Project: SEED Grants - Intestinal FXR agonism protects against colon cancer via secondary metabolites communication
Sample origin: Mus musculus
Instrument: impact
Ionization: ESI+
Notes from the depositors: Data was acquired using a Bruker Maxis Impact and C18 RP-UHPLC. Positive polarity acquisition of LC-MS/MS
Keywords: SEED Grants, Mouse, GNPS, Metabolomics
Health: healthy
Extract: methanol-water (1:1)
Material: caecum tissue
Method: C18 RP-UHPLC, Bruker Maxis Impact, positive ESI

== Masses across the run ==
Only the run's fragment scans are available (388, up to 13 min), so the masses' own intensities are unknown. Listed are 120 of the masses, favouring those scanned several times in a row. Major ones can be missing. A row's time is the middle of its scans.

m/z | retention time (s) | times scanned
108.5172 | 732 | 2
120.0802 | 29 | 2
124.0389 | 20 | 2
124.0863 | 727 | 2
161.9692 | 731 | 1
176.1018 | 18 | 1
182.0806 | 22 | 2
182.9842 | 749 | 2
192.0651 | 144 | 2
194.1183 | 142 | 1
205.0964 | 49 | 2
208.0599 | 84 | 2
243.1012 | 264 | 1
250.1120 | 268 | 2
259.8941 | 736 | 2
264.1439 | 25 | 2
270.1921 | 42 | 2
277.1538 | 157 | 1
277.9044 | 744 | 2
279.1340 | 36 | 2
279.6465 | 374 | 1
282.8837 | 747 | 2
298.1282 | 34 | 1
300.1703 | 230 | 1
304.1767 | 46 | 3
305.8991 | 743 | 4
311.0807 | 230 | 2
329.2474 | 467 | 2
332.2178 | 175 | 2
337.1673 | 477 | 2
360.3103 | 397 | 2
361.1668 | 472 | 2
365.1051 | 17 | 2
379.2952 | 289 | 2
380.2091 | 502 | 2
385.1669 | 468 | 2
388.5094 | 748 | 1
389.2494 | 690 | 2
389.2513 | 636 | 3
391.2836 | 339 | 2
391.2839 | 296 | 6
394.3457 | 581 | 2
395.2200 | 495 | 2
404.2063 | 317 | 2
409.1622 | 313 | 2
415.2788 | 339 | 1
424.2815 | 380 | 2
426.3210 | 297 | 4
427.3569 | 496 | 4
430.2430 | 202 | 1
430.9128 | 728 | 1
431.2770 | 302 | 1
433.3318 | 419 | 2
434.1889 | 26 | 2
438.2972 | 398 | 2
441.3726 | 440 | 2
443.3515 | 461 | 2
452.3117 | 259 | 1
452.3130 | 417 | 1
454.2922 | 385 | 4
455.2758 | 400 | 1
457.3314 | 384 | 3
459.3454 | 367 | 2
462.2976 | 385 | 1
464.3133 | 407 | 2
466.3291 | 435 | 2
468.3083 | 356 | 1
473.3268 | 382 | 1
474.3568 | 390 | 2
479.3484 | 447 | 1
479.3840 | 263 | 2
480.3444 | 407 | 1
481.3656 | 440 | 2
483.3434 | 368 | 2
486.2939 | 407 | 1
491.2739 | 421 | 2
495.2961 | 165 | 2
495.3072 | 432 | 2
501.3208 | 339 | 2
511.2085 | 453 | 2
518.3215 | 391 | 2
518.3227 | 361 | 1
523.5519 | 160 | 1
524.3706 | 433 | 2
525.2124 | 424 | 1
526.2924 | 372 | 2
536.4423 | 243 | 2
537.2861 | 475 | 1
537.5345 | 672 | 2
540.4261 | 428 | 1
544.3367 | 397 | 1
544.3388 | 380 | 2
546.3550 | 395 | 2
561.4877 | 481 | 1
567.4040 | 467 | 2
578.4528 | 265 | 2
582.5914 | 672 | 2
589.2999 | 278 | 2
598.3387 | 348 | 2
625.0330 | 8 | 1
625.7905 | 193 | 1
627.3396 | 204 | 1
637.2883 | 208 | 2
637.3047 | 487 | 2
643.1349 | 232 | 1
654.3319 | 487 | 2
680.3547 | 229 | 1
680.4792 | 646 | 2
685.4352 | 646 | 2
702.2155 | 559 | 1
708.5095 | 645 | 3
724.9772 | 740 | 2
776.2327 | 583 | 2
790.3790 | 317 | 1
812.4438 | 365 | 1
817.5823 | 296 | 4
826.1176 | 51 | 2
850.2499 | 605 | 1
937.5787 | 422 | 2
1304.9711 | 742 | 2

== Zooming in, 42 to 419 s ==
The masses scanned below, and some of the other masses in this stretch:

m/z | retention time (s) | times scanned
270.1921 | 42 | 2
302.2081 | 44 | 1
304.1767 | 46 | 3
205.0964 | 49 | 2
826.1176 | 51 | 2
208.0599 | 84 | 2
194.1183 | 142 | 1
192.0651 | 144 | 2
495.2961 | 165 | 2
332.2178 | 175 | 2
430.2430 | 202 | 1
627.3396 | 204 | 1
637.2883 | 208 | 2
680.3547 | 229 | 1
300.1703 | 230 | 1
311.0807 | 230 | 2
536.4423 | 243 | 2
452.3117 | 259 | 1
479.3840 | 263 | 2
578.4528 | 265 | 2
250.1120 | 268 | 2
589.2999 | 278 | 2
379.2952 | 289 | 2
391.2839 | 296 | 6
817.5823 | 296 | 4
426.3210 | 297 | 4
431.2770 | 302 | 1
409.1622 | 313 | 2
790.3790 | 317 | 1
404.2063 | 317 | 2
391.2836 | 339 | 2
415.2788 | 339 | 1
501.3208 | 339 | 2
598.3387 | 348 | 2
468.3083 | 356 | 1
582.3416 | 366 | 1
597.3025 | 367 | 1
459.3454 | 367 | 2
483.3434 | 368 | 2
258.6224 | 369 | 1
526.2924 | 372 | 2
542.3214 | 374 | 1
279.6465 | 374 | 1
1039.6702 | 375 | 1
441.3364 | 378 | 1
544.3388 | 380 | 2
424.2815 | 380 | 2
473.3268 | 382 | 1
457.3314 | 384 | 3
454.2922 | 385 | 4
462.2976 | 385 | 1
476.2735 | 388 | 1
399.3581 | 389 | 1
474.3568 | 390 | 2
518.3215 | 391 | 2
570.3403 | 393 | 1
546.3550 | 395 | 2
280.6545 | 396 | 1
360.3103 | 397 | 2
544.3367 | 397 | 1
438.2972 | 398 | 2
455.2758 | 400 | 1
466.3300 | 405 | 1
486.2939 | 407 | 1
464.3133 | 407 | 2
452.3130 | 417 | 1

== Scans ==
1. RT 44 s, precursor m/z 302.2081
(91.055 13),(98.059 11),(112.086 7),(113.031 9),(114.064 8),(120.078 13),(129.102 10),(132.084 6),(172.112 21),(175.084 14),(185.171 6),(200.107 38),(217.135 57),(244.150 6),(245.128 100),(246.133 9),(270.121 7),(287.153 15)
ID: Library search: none. No confident formula. Low-mass fragments fit 112.086 C5H10N3+.

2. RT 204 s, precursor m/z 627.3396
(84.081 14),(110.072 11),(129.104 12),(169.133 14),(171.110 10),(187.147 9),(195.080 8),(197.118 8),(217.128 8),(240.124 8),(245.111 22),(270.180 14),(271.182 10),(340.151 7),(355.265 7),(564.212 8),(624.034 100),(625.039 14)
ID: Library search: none. No confident formula. Low-mass fragments fit 84.081 C5H10N+.

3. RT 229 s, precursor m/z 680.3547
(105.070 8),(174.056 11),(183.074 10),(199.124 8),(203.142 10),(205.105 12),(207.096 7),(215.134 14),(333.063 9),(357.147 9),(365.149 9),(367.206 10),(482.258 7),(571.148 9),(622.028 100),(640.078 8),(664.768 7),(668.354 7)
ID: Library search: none. No confident formula. Low-mass fragments fit 105.070 C8H9+.

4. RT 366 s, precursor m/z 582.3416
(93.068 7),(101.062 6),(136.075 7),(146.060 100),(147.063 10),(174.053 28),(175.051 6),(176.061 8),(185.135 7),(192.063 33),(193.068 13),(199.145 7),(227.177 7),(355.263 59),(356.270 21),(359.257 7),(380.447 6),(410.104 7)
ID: Ion C34H48NO7+, likely [M+H]+ of C34H47NO7; structure open. A better scan would help confirm this. Confidence 0.91.
Ranked candidates for C34H47NO7 [M+H]+:
  0.15 CC(CCC(=O)O)C1CCC2C3C(O)CC4CC(OC(=O)CC5C(=O)Nc6ccccc65)CCC4(C)C3CC(O)C12C (in silico)
  0.85 something else
Peaks:
  136.075 = C8H10NO+
  146.060 = C9H8NO+
  174.053 = C10H8NO2+
  227.177 = C17H23+
  355.263 = C24H35O2+
  356.270 = C24H36O2+•
  359.257 = C23H35O3+

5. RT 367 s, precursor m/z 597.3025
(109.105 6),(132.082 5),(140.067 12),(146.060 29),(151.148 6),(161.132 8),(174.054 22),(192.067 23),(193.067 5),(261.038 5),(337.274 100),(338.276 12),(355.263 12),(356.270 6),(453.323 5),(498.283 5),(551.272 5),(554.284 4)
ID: Tentatively the lipid LPI 18:2 (C27H49O12P, [M+H]+). A better scan would help confirm this. Confidence 0.61.
Peaks:
  151.148 = C11H19+
  161.132 = C12H17+
  261.038 = C13H9O6+
  337.274 = C21H37O3+
  355.263 = C24H35O2+

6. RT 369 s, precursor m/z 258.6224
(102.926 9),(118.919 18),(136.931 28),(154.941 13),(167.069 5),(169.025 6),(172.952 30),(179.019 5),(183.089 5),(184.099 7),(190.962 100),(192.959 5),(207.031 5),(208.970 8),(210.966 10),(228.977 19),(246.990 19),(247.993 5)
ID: Likely inorganic or metal-containing ion. Confidence 0.80.

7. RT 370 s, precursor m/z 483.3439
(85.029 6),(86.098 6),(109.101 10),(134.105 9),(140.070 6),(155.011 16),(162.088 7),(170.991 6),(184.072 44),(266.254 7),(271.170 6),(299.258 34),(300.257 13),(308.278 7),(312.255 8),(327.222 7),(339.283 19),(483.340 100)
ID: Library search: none. No confident formula. Low-mass fragments fit 140.070 C7H10NO2+, 109.101 C8H13+, 85.029 C4H5O2+.

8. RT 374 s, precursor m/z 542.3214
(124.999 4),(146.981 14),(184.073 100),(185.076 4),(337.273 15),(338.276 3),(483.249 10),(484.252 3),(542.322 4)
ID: Tentative composition C26H50NNaO7P+. Confidence 0.87. Class: Glycerophospholipids.
Peaks:
  146.981 = C2H5NaO4P+
  337.273 = C21H37O3+
  483.249 = C23H41NaO7P+
  542.322 = C26H50NNaO7P+ precursor

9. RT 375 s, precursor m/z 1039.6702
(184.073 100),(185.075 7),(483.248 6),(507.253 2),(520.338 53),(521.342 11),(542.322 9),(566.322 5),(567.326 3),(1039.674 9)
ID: Tentative composition C52H101N2O14P2+. Confidence 0.78.
Peaks:
  184.073 = C5H15NO4P+
  1039.674 = C52H101N2O14P2+ precursor

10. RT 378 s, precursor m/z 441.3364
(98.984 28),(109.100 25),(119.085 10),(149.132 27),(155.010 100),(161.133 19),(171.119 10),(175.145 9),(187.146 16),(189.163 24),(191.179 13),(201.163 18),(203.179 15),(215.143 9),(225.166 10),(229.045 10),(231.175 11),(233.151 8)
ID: Tentative composition C29H45O3+.

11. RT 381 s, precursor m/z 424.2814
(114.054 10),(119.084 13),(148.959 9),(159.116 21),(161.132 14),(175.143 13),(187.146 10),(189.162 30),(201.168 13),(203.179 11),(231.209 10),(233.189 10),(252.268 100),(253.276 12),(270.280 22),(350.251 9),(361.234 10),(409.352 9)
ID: Tentative composition C20H43NO6P+. A better scan would help confirm this. Confidence 0.78.
Peaks:
  114.054 = C5H8NO2+
  159.116 = C12H15+
  161.132 = C12H17+
  189.162 = C14H21+
  203.179 = C15H23+
  231.209 = C17H27+
  233.189 = C16H25O+
  252.268 = C17H34N+

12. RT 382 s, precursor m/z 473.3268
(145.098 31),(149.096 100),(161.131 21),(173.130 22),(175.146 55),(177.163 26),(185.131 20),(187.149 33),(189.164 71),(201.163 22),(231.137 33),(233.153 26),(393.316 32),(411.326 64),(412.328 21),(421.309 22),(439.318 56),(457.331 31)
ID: Tentative composition C29H45O5+. Confidence 0.58.
Peaks:
  149.096 = C10H13O+
  177.163 = C13H21+
  185.131 = C14H17+
  189.164 = C14H21+
  201.163 = C15H21+
  231.137 = C15H19O2+
  233.153 = C15H21O2+
  393.316 = C28H41O+
  411.326 = C28H43O2+

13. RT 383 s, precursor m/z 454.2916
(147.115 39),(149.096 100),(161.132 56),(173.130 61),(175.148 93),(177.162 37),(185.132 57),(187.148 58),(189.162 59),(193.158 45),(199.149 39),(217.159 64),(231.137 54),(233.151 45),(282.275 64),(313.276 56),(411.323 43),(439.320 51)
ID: Likely the lipid LPE 16:0 (C21H44NO7P, [M+H]+). A better scan would help confirm this. Confidence 0.70.
Peaks:
  147.115 = C11H15+
  149.096 = C10H13O+
  161.132 = C12H17+
  175.148 = C13H19+
  177.162 = C13H21+
  185.132 = C14H17+
  187.148 = C14H19+
  193.158 = C13H21O+
  199.149 = C15H19+
  217.159 = C15H21O+
  231.137 = C15H19O2+

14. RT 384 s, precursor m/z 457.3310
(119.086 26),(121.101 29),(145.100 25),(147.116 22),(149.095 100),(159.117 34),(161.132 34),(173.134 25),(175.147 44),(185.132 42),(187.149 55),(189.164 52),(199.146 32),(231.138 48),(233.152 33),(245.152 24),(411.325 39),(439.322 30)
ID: Ion C29H45O4+, likely [M+H]+ of C29H44O4; structure open. Confidence 0.85.
Ranked candidates for C29H44O4 [M+H]+:
  0.11 30-Norhederagenin, C=C1CCC2(C(=O)O)CCC3(C)C(=CCC4C5(C)CCC(O)C(C)(CO)C5CCC43C)C2C1
  0.04 CC(C)=CCCC1=C2C(CC3(C)C2CC(O)C2C4(C)CCC(O)C(C)C4CCC23C)OC1=O
  0.85 something else
Peaks:
  119.086 = C9H11+
  121.101 = C9H13+
  145.100 = C11H13+
  147.116 = C11H15+
  149.095 = C10H13O+
  159.117 = C12H15+
  161.132 = C12H17+
  175.147 = C13H19+
  185.132 = C14H17+
  189.164 = C14H21+
  231.138 = C15H19O2+
  233.152 = C15H21O2+
  245.152 = C16H21O2+
  411.325 = C28H43O2+

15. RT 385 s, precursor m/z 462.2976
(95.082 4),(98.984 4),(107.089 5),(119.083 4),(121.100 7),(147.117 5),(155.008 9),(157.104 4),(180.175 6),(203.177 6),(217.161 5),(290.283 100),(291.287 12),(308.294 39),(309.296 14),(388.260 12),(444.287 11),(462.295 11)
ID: Likely the lipid LPE O-18:3 (C23H44NO6P, [M+H]+). Confidence 0.85.
Peaks:
  98.984 = H4O4P+
  121.100 = C9H13+
  147.117 = C11H15+
  180.175 = C12H22N+
  290.283 = C20H36N+
  308.294 = C20H38NO+
  388.260 = C20H39NO4P+
  444.287 = C23H43NO5P+
  462.295 = C23H45NO6P+ precursor

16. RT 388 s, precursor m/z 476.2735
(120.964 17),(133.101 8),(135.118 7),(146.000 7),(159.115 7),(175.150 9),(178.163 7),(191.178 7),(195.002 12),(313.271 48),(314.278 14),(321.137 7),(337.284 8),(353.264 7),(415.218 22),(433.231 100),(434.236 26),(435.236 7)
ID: Appears at about the same time as scan 13, and together they fit one molecule, C21H44NO7P, as [M+H]+ there and [M+Na]+ here. Likely the lipid LPE 16:0 (C21H44NO7P, [M+Na]+). Confidence 0.84.
Peaks:
  133.101 = C10H13+
  146.000 = C4H5NO3P+
  159.115 = C12H15+
  191.178 = C14H23+
  195.002 = C3H9NaO6P+
  313.271 = C19H37O3+
  337.284 = C18H42O3P+
  353.264 = C19H38NaO4+
  415.218 = C19H37NaO6P+
  433.231 = C19H39NaO7P+

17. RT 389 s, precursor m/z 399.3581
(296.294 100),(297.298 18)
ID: [M+H]+ of C23H46N2O3; probably pendecamaine, CCCCCCCCCCCCCCCC(=O)NCCC[N+](C)(C)CC(=O)[O-] or a near isomer. Confidence 0.80.
Peaks:
  296.294 = C19H38NO+

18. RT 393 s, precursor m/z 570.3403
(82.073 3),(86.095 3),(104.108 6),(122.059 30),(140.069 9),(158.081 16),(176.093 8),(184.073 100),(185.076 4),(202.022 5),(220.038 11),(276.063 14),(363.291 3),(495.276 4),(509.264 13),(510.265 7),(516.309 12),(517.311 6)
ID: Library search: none. No confident formula. Precursor loses 3 H2O to 516.309. Low-mass fragments fit 158.081 C7H12NO3+.

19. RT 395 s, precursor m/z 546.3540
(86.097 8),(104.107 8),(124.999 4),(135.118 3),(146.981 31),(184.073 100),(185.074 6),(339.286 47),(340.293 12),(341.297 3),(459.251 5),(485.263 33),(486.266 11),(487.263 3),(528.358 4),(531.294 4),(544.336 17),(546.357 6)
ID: Ion C28H53NO7P+, likely [M+H]+ of C28H52NO7P; structure open. Confidence 0.83.
Peaks:
  86.097 = C5H12N+
  104.107 = C5H14NO+
  124.999 = C2H6O4P+
  184.073 = C5H15NO4P+
  339.286 = C21H39O3+
  459.251 = C23H40O7P+
  546.357 = C28H53NO7P+ precursor

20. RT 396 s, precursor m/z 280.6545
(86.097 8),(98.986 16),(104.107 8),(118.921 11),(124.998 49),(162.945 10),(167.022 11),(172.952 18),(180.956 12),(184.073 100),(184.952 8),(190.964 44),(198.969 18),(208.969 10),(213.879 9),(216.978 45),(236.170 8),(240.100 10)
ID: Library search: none. No confident formula.

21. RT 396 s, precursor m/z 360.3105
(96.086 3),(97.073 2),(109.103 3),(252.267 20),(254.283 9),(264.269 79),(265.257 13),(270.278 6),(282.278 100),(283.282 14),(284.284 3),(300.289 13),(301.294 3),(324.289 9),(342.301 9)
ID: Tentatively the lipid Cer 20:0;O3 (C20H41NO4, [M+H]+). Confidence 0.67.
Peaks:
  252.267 = C17H34N+
  254.283 = C17H36N+
  264.269 = C18H34N+
  270.278 = C17H36NO+
  282.278 = C18H36NO+
  300.289 = C18H38NO2+
  324.289 = C20H38NO2+
  342.301 = C20H40NO3+

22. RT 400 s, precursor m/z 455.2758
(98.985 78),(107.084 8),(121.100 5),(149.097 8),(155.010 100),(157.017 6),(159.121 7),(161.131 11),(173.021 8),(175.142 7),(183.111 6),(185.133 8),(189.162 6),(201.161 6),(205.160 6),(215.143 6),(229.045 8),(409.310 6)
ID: Tentative composition C21H44O8P+. Confidence 0.55.
Peaks:
  98.985 = H4O4P+
  149.097 = C10H13O+
  155.010 = C3H8O5P+
  161.131 = C12H17+
  173.021 = C3H10O6P+
  185.133 = C14H17+
  189.162 = C14H21+
  215.143 = C15H19O+
  229.045 = C6H14O7P+

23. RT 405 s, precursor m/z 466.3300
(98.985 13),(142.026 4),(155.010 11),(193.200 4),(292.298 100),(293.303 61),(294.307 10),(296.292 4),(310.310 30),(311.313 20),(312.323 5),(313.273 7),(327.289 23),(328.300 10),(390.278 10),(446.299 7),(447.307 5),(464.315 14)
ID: Likely the lipid LPE O-18:1 (C23H48NO6P, [M+H]+). Confidence 0.86.
Peaks:
  142.026 = C2H9NO4P+
  155.010 = C3H8O5P+
  292.298 = C20H38N+
  310.310 = C20H40NO+
  312.323 = C20H42NO+
  313.273 = C19H37O3+
  327.289 = C20H39O3+

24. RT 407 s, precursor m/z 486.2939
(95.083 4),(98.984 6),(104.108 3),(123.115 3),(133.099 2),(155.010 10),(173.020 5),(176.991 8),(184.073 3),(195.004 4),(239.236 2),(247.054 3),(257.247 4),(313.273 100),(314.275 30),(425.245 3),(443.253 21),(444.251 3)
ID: Tentatively the lipid LPE O-18:2 (C23H46NO6P, [M+Na]+). This ion alone may not settle the call. Confidence 0.63.
Peaks:
  176.991 = C3H7NaO5P+
  313.273 = C19H37O3+
  443.253 = C21H41NaO6P+

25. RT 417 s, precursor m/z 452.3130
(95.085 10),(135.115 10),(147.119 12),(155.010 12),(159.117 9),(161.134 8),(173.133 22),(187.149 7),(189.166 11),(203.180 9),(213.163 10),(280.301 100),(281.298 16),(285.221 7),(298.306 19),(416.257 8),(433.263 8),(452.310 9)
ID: Tentative composition C22H47NO6P+. Confidence 0.54.
Peaks:
  95.085 = C7H11+
  155.010 = C3H8O5P+
  159.117 = C12H15+
  173.133 = C13H17+
  203.180 = C15H23+
  213.163 = C16H21+
  280.301 = C19H38N+
  285.221 = C20H29O+
  452.310 = C22H47NO6P+ precursor

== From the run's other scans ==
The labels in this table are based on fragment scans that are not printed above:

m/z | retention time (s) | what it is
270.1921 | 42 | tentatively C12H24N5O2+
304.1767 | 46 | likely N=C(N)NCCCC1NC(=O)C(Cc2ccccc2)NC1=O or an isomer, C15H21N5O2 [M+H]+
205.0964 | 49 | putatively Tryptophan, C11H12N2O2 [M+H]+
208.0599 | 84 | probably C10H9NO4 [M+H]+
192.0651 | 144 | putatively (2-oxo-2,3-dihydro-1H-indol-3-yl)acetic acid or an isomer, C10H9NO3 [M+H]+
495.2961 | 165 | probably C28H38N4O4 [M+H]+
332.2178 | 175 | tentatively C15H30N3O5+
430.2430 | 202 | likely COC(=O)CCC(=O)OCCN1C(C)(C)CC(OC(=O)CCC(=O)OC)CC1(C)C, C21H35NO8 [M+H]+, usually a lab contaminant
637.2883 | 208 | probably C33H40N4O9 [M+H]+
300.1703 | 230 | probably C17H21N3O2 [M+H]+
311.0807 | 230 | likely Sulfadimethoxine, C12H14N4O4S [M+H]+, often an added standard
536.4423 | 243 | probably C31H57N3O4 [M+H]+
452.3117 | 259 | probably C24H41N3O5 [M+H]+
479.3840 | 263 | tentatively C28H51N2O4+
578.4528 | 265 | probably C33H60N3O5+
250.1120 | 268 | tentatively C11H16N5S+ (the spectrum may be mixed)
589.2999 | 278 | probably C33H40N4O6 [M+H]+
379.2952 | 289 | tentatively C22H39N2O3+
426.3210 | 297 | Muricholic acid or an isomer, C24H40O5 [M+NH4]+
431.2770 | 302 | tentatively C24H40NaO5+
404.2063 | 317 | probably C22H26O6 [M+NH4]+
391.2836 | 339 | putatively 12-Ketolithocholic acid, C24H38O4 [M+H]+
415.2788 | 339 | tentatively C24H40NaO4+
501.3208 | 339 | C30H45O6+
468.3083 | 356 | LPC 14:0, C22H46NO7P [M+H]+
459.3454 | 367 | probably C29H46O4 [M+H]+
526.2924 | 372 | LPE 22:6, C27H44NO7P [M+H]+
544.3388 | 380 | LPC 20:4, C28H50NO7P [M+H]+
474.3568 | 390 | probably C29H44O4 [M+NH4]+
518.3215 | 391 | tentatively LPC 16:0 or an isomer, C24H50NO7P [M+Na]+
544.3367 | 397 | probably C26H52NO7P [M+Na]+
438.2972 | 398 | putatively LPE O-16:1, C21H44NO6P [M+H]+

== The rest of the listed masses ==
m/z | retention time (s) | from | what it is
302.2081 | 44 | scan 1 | unknown
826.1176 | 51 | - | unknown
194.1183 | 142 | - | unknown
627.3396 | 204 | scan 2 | unknown
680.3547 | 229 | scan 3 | unknown
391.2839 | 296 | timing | probably [M+H-H2O]+ of the molecule that gives 426.3210 (Muricholic acid or an isomer)
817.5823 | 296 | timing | probably [2M+H]+ of the molecule that gives 426.3210 (Muricholic acid or an isomer)
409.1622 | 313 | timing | probably [M+Na]+ of the molecule that gives 404.2063 (C22H26O6)
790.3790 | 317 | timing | probably [2M+NH4]+ of the molecule that gives 404.2063 (C22H26O6)
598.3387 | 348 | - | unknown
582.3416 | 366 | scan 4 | probably C34H47NO7 [M+H]+
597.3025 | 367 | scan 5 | tentatively LPI 18:2, C27H49O12P [M+H]+
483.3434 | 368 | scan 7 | unknown
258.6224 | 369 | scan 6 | probably an inorganic or metal-containing ion
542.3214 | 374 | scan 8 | tentatively C26H50NNaO7P+
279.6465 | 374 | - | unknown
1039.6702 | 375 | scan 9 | tentatively C52H101N2O14P2+
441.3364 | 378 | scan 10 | tentatively C29H45O3+
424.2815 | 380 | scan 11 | tentatively C20H43NO6P+
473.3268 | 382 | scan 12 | tentatively C29H45O5+
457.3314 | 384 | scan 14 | probably C29H44O4 [M+H]+
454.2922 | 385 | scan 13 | likely LPE 16:0, C21H44NO7P [M+H]+
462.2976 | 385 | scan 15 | likely LPE O-18:3, C23H44NO6P [M+H]+
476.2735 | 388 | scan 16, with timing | probably [M+Na]+ of the molecule that gives 454.2922 (likely LPE 16:0)
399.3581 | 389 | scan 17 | likely pendecamaine or an isomer, C23H46N2O3 [M+H]+, usually a lab contaminant
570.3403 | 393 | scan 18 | unknown
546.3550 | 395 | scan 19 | probably C28H52NO7P [M+H]+
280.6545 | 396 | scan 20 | unknown
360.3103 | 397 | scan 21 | tentatively Cer 20:0;O3, C20H41NO4 [M+H]+
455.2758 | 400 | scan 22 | tentatively C21H44O8P+
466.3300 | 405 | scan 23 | likely LPE O-18:1, C23H48NO6P [M+H]+
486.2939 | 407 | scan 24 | tentatively LPE O-18:2, C23H46NO6P [M+Na]+
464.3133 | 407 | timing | probably [M+H]+ of the molecule that gives 486.2939 (tentatively LPE O-18:2)
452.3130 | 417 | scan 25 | tentatively C22H47NO6P+

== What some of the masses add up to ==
- At 297 s, 3 masses probably come from one molecule, Muricholic acid or an isomer (C24H40O5): 426.3210 [M+NH4]+, 391.2839 [M+H-H2O]+ and 817.5823 [2M+H]+.
- At 317 s, 3 masses probably come from one molecule, C22H26O6: 404.2063 [M+NH4]+, 409.1622 [M+Na]+ and 790.3790 [2M+NH4]+.
- At 385 s, 2 masses probably come from one molecule, likely LPE 16:0 (C21H44NO7P): 454.2922 [M+H]+ and 476.2735 [M+Na]+.
- At 407 s, 2 masses probably come from one molecule, tentatively LPE O-18:2 (C23H46NO6P): 486.2939 [M+Na]+ and 464.3133 [M+H]+.